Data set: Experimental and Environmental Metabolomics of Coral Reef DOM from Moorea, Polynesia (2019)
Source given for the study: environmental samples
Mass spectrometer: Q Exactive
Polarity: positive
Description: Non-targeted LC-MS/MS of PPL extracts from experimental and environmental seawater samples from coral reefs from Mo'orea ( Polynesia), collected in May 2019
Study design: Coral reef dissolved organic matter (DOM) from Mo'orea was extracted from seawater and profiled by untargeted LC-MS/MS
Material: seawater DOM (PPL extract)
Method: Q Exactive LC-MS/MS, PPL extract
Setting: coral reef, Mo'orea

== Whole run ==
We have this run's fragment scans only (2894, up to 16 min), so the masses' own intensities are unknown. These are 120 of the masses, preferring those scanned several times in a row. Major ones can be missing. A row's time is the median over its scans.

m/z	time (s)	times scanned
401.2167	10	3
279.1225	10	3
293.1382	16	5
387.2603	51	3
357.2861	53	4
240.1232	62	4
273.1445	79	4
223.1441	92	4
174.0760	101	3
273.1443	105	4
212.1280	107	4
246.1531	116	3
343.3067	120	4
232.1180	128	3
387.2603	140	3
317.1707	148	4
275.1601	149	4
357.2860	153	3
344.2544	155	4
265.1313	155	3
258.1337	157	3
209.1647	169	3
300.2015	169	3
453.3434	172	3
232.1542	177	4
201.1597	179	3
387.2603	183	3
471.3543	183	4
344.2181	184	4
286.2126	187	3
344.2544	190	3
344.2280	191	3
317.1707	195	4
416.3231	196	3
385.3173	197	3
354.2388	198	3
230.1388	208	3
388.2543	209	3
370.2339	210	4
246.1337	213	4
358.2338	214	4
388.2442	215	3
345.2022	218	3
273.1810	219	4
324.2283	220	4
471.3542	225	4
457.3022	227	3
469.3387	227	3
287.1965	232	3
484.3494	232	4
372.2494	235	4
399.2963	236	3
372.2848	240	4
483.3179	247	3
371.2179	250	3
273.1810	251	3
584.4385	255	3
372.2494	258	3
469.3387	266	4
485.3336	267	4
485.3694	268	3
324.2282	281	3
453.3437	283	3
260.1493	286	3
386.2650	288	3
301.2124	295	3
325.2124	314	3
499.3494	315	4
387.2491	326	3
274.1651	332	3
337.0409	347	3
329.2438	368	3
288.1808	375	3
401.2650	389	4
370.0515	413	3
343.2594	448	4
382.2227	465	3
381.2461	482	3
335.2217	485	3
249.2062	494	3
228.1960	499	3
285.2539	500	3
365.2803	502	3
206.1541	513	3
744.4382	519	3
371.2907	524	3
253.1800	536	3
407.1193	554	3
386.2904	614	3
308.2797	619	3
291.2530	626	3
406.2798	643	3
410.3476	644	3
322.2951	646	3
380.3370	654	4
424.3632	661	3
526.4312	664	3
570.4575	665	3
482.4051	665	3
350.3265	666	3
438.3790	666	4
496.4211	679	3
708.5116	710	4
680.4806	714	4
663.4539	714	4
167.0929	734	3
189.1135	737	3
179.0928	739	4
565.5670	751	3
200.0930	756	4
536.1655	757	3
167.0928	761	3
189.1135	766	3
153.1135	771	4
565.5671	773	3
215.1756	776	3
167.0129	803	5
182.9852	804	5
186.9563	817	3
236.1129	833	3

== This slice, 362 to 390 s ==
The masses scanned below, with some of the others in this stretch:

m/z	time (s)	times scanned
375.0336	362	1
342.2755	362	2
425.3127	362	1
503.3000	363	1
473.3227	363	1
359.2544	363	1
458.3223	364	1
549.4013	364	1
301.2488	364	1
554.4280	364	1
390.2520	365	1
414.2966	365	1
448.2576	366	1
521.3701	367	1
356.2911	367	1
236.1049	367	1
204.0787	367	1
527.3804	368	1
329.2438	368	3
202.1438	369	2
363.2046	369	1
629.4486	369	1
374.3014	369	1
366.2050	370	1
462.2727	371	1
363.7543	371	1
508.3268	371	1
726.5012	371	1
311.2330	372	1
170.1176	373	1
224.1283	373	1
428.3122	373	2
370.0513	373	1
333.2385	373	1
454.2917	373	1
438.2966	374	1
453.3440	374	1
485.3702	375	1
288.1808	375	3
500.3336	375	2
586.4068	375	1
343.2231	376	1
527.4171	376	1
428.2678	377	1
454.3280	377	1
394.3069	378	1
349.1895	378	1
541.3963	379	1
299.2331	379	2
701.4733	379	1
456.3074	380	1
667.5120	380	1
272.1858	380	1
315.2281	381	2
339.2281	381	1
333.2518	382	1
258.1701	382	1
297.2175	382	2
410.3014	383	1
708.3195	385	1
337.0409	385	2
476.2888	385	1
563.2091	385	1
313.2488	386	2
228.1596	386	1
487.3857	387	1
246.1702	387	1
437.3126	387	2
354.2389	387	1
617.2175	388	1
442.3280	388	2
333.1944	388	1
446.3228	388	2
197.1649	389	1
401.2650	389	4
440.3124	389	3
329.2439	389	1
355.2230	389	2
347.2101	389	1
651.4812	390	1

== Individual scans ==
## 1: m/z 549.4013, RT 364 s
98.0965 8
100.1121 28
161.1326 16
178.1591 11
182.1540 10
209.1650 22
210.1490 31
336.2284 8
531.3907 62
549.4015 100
Likely formula C30H52N4O5 ([M+H]+, ion C30H53N4O5+). (p = 0.86).
Annotated peaks: 98.0965 C6H12N+; 100.1121 C6H14N+; 161.1326 C12H17+; 178.1591 C12H20N+; 182.1540 C11H20NO+; 209.1650 C12H21N2O+; 210.1490 C12H20NO2+; 336.2284 C18H30N3O3+; 531.3907 C30H51N4O4+; 549.4015 precursor

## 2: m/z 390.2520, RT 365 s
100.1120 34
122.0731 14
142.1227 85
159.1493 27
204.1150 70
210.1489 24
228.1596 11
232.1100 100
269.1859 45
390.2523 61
Fragments with one fitting formula: 159.1493 C8H19N2O+, 142.1227 C8H16NO+, 100.1120 C6H14N+. Ranked ion formulas (unconfirmed): C19H37ClN3O3+ 0.15. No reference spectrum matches.

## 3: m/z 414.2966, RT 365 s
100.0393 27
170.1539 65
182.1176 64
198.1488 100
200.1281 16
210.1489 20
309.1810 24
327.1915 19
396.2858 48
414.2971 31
Likely formula C21H39N3O5 ([M+H]+, ion C21H40N3O5+). (p = 0.99).
Annotated peaks: 100.0393 C4H6NO2+; 170.1539 C10H20NO+; 182.1176 C10H16NO2+; 198.1488 C11H20NO2+; 200.1281 C10H18NO3+; 210.1489 C12H20NO2+; 327.1915 C16H27N2O5+; 396.2858 C21H38N3O4+; 414.2971 precursor

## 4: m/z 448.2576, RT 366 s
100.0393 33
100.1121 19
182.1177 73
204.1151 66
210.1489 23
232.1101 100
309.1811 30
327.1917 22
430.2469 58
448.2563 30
Precursor loses H2O to 430.2469. Fragments with one fitting formula: 100.1121 C6H14N+, 100.0393 C4H6NO2+. Ranked ion formulas (unconfirmed): C25H35N3NaO3+ 0.24. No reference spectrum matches.

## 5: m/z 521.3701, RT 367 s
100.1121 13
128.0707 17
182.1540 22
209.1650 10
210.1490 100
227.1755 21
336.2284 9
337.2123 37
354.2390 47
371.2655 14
The ion is C28H49N4O5+. (p = 0.99).
Annotated peaks: 100.1121 C6H14N+; 182.1540 C11H20NO+; 209.1650 C12H21N2O+; 210.1490 C12H20NO2+; 227.1755 C12H23N2O2+; 336.2284 C18H30N3O3+; 337.2123 C18H29N2O4+; 354.2390 C18H32N3O4+; 371.2655 C18H35N4O4+

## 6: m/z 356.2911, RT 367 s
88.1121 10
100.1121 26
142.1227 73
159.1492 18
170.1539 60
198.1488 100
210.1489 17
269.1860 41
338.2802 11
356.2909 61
Likely formula C19H37N3O3 ([M+H]+, ion C19H38N3O3+). (p = 0.98).
Annotated peaks: 88.1121 C5H14N+; 100.1121 C6H14N+; 142.1227 C8H16NO+; 159.1492 C8H19N2O+; 170.1539 C10H20NO+; 198.1488 C11H20NO2+; 210.1489 C12H20NO2+; 269.1860 C14H25N2O3+; 338.2802 C19H36N3O2+; 356.2909 precursor

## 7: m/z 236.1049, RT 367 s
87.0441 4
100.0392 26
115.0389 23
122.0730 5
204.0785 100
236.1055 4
The ion is C11H19KNO2+. This ion alone may not settle the call. (p = 0.96).
Annotated peaks: 100.0392 C4H6NO2+; 204.0785 C10H15KNO+; 236.1055 precursor

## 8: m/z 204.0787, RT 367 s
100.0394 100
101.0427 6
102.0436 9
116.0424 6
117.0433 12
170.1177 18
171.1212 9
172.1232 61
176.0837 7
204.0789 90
Ion formula probably C9H15ClNO2+. May be an in-source fragment. (p = 0.81).
Annotated peaks: 100.0394 C4H6NO2+; 176.0837 C8H15ClNO+; 204.0789 precursor

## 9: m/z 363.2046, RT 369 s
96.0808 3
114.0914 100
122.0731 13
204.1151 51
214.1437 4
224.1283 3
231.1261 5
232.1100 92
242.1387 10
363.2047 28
Ion formula probably C18H32KN2O3+. This ion alone may not settle the call. (p = 0.90).
Annotated peaks: 114.0914 C6H12NO+; 122.0731 C8H10O+•; 204.1151 C11H19KN+; 231.1261 C12H20KN2+; 232.1100 C12H19KNO+; 363.2047 precursor

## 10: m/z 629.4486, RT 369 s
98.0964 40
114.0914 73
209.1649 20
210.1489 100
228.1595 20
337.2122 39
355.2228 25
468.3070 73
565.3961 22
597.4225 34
Likely formula C32H60N4O8 ([M+H]+, ion C32H61N4O8+). (p = 0.82).
Annotated peaks: 98.0964 C6H12N+; 114.0914 C6H12NO+; 209.1649 C12H21N2O+; 210.1489 C12H20NO2+; 228.1595 C12H22NO3+; 337.2122 C18H29N2O4+; 355.2228 C18H31N2O5+; 468.3070 C24H42N3O6+; 565.3961 C30H53N4O6+; 597.4225 C31H57N4O7+

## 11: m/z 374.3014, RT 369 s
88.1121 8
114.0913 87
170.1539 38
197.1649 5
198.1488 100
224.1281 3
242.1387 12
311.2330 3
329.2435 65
Ion formula probably C19H40N3O4+. (p = 0.55).
Annotated peaks: 88.1121 C5H14N+; 114.0913 C6H12NO+; 170.1539 C10H20NO+; 197.1649 C11H21N2O+; 198.1488 C11H20NO2+; 329.2435 C17H33N2O4+

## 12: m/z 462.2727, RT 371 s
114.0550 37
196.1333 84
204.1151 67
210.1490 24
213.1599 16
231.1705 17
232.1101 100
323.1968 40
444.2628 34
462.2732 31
Precursor loses H2O to 444.2628. Fragments with one fitting formula: 114.0550 C5H8NO2+. Ranked ion formulas (unconfirmed): C26H37N3NaO3+ 0.23. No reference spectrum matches.

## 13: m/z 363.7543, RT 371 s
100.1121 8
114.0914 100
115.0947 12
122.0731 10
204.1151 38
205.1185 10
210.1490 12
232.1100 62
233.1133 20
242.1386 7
Fragments with one fitting formula: 114.0914 C6H12NO+, 100.1121 C6H14N+. No confident formula. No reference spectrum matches.

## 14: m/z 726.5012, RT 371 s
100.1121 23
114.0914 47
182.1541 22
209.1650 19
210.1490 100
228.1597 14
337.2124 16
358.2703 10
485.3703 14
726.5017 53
Fragments with one fitting formula: 114.0914 C6H12NO+, 100.1121 C6H14N+. No confident formula. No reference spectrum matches.

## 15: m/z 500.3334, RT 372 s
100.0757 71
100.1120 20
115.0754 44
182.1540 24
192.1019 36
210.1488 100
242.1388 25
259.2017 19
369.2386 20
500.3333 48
Likely formula C25H45N3O7 ([M+H]+, ion C25H46N3O7+). (p = 0.88).
Annotated peaks: 100.0757 C5H10NO+; 100.1120 C6H14N+; 115.0754 C6H11O2+; 182.1540 C11H20NO+; 192.1019 C11H14NO2+; 210.1488 C12H20NO2+; 242.1388 C12H20NO4+; 259.2017 C13H27N2O3+; 369.2386 C19H33N2O5+; 500.3333 precursor

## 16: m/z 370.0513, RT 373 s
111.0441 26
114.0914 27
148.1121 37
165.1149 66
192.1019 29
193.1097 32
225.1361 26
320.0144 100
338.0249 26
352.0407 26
Precursor loses H2O to 352.0407, CH4O to 338.0249. Fragments with one fitting formula: 148.1121 C10H14N+, 114.0914 C6H12NO+, 111.0441 C6H7O2+. Ranked ion formulas (unconfirmed): C16H17ClNO5S+ 0.15. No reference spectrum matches.

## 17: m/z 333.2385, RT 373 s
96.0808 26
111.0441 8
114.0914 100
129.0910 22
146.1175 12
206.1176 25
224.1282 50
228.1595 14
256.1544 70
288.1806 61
Likely formula C16H29NO5 ([M+NH4]+, ion C16H33N2O5+). (p = 0.76).
Annotated peaks: 96.0808 C6H10N+; 111.0441 C6H7O2+; 114.0914 C6H12NO+; 129.0910 C7H13O2+; 146.1175 C7H16NO2+; 228.1595 C12H22NO3+; 256.1544 C13H22NO4+; 288.1806 C14H26NO5+

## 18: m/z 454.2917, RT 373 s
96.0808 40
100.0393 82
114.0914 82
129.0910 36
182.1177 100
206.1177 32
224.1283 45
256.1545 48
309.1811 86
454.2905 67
Ion formula probably C23H40N3O6+. (p = 0.54).
Annotated peaks: 96.0808 C6H10N+; 100.0393 C4H6NO2+; 114.0914 C6H12NO+; 129.0910 C7H13O2+; 182.1177 C10H16NO2+; 206.1177 C12H16NO2+; 224.1283 C12H18NO3+; 256.1545 C13H22NO4+; 309.1811 C16H25N2O4+; 454.2905 precursor

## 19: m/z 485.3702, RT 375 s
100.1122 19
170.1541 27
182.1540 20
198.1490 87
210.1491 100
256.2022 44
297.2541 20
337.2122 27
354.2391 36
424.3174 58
Ranked ion formulas (unconfirmed): C25H49N4O5+ 0.71. The first would be C25H48N4O5 as [M+H]+. Assuming C25H49N4O5+: assigned product ions: 424.3174 C23H42N3O4+, 354.2391 C18H32N3O4+, 297.2541 C17H33N2O2+, 256.2022 C13H26N3O2+, 210.1491 C12H20NO2+, 198.1490 C11H20NO2+, 182.1540 C11H20NO+, 170.1541 C10H20NO+, 100.1122 C6H14N+. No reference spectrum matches.

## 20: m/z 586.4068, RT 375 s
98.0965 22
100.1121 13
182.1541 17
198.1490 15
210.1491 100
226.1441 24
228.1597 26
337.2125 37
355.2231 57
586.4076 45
Fragments with one fitting formula: 100.1121 C6H14N+, 98.0965 C6H12N+. Ranked ion formulas (unconfirmed): C30H56N3O8+ 0.23. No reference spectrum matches.

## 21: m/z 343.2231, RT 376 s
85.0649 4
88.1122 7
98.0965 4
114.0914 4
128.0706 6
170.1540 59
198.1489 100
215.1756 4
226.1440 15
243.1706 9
Likely formula C17H30N2O5 ([M+H]+, ion C17H31N2O5+). (p = 0.89).
Annotated peaks: 88.1122 C5H14N+; 98.0965 C6H12N+; 170.1540 C10H20NO+; 198.1489 C11H20NO2+; 215.1756 C11H23N2O2+; 226.1440 C12H20NO3+; 243.1706 C12H23N2O3+

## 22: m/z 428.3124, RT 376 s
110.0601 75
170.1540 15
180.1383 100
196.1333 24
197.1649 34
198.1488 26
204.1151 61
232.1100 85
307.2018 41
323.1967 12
Likely formula C22H41N3O5 ([M+H]+, ion C22H42N3O5+). This scan alone may not settle the call. (p = 0.80).
Annotated peaks: 110.0601 C6H8NO+; 170.1540 C10H20NO+; 180.1383 C11H18NO+; 196.1333 C11H18NO2+; 197.1649 C11H21N2O+; 198.1488 C11H20NO2+; 204.1151 C13H16O2+•; 232.1100 C14H16O3+•

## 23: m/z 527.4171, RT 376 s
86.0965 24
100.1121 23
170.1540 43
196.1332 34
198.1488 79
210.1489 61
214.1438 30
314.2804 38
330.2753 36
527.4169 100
Likely formula C28H54N4O5 ([M+H]+, ion C28H55N4O5+). (p = 0.98).
Annotated peaks: 86.0965 C5H12N+; 100.1121 C6H14N+; 170.1540 C10H20NO+; 196.1332 C11H18NO2+; 198.1488 C11H20NO2+; 210.1489 C12H20NO2+; 214.1438 C11H20NO3+; 314.2804 C17H36N3O2+; 330.2753 C17H36N3O3+; 527.4169 precursor

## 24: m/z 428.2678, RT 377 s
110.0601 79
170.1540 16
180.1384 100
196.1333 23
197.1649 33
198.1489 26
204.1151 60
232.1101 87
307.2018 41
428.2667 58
Fragments with one fitting formula: 170.1540 C10H20NO+, 110.0601 C6H8NO+. Ranked ion formulas (unconfirmed): C22H39ClN3O3+ 0.10. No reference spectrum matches.

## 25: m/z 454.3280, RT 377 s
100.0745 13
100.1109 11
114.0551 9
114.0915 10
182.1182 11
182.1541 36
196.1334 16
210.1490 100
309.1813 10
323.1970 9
Ion formula probably C24H44N3O5+. (p = 0.65).
Annotated peaks: 114.0551 C5H8NO2+; 114.0915 C6H12NO+; 182.1182 C10H16NO2+; 182.1541 C11H20NO+; 196.1334 C11H18NO2+; 210.1490 C12H20NO2+; 309.1813 C16H25N2O4+; 323.1970 C17H27N2O4+

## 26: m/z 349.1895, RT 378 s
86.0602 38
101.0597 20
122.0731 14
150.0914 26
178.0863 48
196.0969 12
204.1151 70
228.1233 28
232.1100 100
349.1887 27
Fragments with one fitting formula: 150.0914 C9H12NO+, 101.0597 C5H9O2+, 86.0602 C4H8NO+. No confident formula. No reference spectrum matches.

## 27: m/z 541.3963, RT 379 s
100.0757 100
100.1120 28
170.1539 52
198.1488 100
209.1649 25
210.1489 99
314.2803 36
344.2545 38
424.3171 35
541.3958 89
Likely formula C28H52N4O6 ([M+H]+, ion C28H53N4O6+). (p = 0.99).
Annotated peaks: 100.0757 C5H10NO+; 100.1120 C6H14N+; 170.1539 C10H20NO+; 198.1488 C11H20NO2+; 209.1649 C12H21N2O+; 210.1489 C12H20NO2+; 314.2803 C17H36N3O2+; 344.2545 C17H34N3O4+; 424.3171 C23H42N3O4+; 541.3958 precursor

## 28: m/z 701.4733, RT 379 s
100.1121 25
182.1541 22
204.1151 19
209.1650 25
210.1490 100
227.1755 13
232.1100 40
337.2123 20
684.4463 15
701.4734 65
Level 4: C40H64N2O8 | [M+H]+.
Annotated peaks: 100.1121 C6H14N+; 182.1541 C11H20NO+; 204.1151 C13H16O2+•; 209.1650 C12H21N2O+; 210.1490 C12H20NO2+; 227.1755 C12H23N2O2+; 232.1100 C14H16O3+•; 337.2123 C18H29N2O4+; 684.4463 C40H62NO8+; 701.4734 precursor

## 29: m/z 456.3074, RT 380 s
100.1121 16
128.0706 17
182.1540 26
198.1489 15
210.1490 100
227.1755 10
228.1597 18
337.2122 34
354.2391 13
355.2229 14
Likely formula C23H41N3O6 ([M+H]+, ion C23H42N3O6+). (p = 0.83).
Annotated peaks: 100.1121 C6H14N+; 182.1540 C11H20NO+; 198.1489 C11H20NO2+; 210.1490 C12H20NO2+; 227.1755 C12H23N2O2+; 228.1597 C12H22NO3+; 337.2122 C18H29N2O4+; 354.2391 C18H32N3O4+; 355.2229 C18H31N2O5+

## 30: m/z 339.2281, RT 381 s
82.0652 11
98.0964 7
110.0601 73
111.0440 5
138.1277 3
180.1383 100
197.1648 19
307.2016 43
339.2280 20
Likely formula C18H30N2O4 ([M+H]+, ion C18H31N2O4+). (p = 0.87).
Annotated peaks: 82.0652 C5H8N+; 98.0964 C6H12N+; 110.0601 C6H8NO+; 111.0440 C6H7O2+; 180.1383 C11H18NO+; 197.1648 C11H21N2O+; 307.2016 C17H27N2O3+; 339.2280 precursor

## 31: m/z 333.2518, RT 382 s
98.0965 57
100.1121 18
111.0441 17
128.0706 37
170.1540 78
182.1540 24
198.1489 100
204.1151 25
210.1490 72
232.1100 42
Fragments with one fitting formula: 170.1540 C10H20NO+, 111.0441 C6H7O2+, 100.1121 C6H14N+, 98.0965 C6H12N+. No confident formula. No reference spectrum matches.

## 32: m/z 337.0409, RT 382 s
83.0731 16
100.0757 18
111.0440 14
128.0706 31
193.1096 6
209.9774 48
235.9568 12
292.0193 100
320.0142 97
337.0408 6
Precursor loses NH3 to 320.0142, CH3NO to 292.0193. Ranked ion formulas (unconfirmed): C8H15N2NaO9P+ 0.61; C15H14ClN2O3S+ 0.35. The first would be C8H15N2O9P as [M+Na]+. Assuming C8H15N2NaO9P+: peaks explained: 320.0142 C8H12NNaO9P+, 292.0193 C7H12NNaO8P+, 235.9568 C3H4NNaO8P+, 209.9774 C2H6NNaO7P+, 111.0440 C6H7O2+, 100.0757 C5H10NO+. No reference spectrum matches.

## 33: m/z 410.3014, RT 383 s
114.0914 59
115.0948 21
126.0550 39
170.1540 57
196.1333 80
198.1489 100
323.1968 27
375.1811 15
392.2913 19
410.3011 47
Ion formula probably C22H40N3O4+. This ion alone may not settle the call. (p = 0.66).
Annotated peaks: 114.0914 C6H12NO+; 126.0550 C6H8NO2+; 170.1540 C10H20NO+; 196.1333 C11H18NO2+; 198.1489 C11H20NO2+; 323.1968 C17H27N2O4+; 392.2913 C22H38N3O3+; 410.3011 precursor

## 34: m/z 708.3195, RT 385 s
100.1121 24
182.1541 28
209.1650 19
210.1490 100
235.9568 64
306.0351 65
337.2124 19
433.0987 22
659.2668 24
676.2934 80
Precursor loses CH4O to 676.2934. Fragments with one fitting formula: 100.1121 C6H14N+. No confident formula. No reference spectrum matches.

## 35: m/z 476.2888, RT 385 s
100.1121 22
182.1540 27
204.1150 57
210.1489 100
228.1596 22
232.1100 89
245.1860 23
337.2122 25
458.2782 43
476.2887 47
Precursor loses H2O to 458.2782. Fragments with one fitting formula: 100.1121 C6H14N+. Ranked ion formulas (unconfirmed): C27H39N3NaO3+ 0.28; C22H43N3O6P+ 0.20. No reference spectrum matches.

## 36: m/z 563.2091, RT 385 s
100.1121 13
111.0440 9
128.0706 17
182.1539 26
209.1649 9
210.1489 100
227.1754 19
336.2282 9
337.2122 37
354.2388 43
Fragments with one fitting formula: 111.0440 C6H7O2+, 100.1121 C6H14N+. No confident formula. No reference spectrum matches.

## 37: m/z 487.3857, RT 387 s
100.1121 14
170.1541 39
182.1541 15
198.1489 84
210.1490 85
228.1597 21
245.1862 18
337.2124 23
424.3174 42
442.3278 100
Likely formula C25H47N3O5 ([M+NH4]+, ion C25H51N4O5+). (p = 0.86).
Annotated peaks: 100.1121 C6H14N+; 170.1541 C10H20NO+; 182.1541 C11H20NO+; 198.1489 C11H20NO2+; 210.1490 C12H20NO2+; 228.1597 C12H22NO3+; 245.1862 C12H25N2O3+; 424.3174 C23H42N3O4+; 442.3278 C23H44N3O5+

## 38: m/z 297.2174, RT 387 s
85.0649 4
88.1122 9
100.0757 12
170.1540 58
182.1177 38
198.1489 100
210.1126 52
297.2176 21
Ion formula probably C16H29N2O3+. (p = 0.75).
Annotated peaks: 85.0649 C5H9O+; 88.1122 C5H14N+; 100.0757 C5H10NO+; 170.1540 C10H20NO+; 182.1177 C10H16NO2+; 198.1489 C11H20NO2+; 210.1126 C11H16NO3+; 297.2176 precursor

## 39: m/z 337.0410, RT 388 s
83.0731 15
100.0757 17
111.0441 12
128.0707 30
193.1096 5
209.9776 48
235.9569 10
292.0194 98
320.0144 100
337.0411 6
Precursor loses NH3 to 320.0144, CH3NO to 292.0194. Ranked ion formulas (unconfirmed): C15H14ClN2O3S+ 0.54; C8H15N2NaO9P+ 0.41. The first would be C15H13ClN2O3S as [M+H]+. Assuming C15H14ClN2O3S+: peaks explained: 320.0144 C15H11ClNO3S+, 292.0194 C14H11ClNO2S+, 209.9776 C9H5ClNOS+, 111.0441 C6H7O2+, 100.0757 C5H10NO+. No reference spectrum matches.

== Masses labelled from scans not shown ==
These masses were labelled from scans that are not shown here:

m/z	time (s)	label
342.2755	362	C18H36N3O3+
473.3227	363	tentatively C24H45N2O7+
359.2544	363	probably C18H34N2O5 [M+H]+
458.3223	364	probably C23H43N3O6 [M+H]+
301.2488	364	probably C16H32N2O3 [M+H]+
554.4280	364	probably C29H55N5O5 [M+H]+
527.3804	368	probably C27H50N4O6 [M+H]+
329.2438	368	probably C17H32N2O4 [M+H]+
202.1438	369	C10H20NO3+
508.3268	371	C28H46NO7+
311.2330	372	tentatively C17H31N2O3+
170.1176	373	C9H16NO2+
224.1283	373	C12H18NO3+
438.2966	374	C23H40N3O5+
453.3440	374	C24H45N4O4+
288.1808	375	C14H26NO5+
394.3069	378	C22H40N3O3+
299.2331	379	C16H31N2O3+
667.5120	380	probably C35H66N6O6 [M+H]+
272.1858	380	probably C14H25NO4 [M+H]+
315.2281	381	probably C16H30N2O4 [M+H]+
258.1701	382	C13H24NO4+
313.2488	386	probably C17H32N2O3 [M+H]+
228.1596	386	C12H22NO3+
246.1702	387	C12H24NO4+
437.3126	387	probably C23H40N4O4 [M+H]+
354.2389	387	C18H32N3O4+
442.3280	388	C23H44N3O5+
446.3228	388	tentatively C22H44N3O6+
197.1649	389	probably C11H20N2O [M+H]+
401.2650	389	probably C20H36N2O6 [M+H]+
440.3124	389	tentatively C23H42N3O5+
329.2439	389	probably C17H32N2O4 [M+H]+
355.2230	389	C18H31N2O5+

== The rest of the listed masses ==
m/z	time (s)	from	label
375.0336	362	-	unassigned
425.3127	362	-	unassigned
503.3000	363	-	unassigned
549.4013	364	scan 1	probably C30H52N4O5 [M+H]+
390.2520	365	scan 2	unassigned
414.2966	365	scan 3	probably C21H39N3O5 [M+H]+
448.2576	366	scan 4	unassigned
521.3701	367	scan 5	C28H49N4O5+
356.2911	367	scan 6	probably C19H37N3O3 [M+H]+
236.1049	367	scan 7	probably C11H19KNO2+
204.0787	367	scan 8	tentatively C9H15ClNO2+
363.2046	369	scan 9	tentatively C18H32KN2O3+
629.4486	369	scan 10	probably C32H60N4O8 [M+H]+
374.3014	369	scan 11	tentatively C19H40N3O4+
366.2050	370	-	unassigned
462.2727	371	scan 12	unassigned
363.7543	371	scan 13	unassigned
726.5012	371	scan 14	unassigned
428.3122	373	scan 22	probably C22H41N3O5 [M+H]+
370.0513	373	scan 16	unassigned
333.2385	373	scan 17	probably C16H29NO5 [M+NH4]+
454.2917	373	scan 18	tentatively C23H40N3O6+
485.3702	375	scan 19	unassigned
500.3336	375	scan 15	probably C25H45N3O7 [M+H]+
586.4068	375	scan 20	unassigned
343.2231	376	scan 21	probably C17H30N2O5 [M+H]+
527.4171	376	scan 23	probably C28H54N4O5 [M+H]+
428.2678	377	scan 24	unassigned
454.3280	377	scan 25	tentatively C24H44N3O5+
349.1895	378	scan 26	unassigned
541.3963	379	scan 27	probably C28H52N4O6 [M+H]+
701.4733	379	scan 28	probably C40H64N2O8 [M+H]+
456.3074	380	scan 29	probably C23H41N3O6 [M+H]+
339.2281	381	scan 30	probably C18H30N2O4 [M+H]+
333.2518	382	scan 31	unassigned
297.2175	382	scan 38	tentatively C16H29N2O3+
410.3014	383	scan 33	tentatively C22H40N3O4+
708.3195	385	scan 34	unassigned
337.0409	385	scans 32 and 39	unassigned
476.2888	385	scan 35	unassigned
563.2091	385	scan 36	unassigned
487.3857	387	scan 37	probably C25H47N3O5 [M+NH4]+
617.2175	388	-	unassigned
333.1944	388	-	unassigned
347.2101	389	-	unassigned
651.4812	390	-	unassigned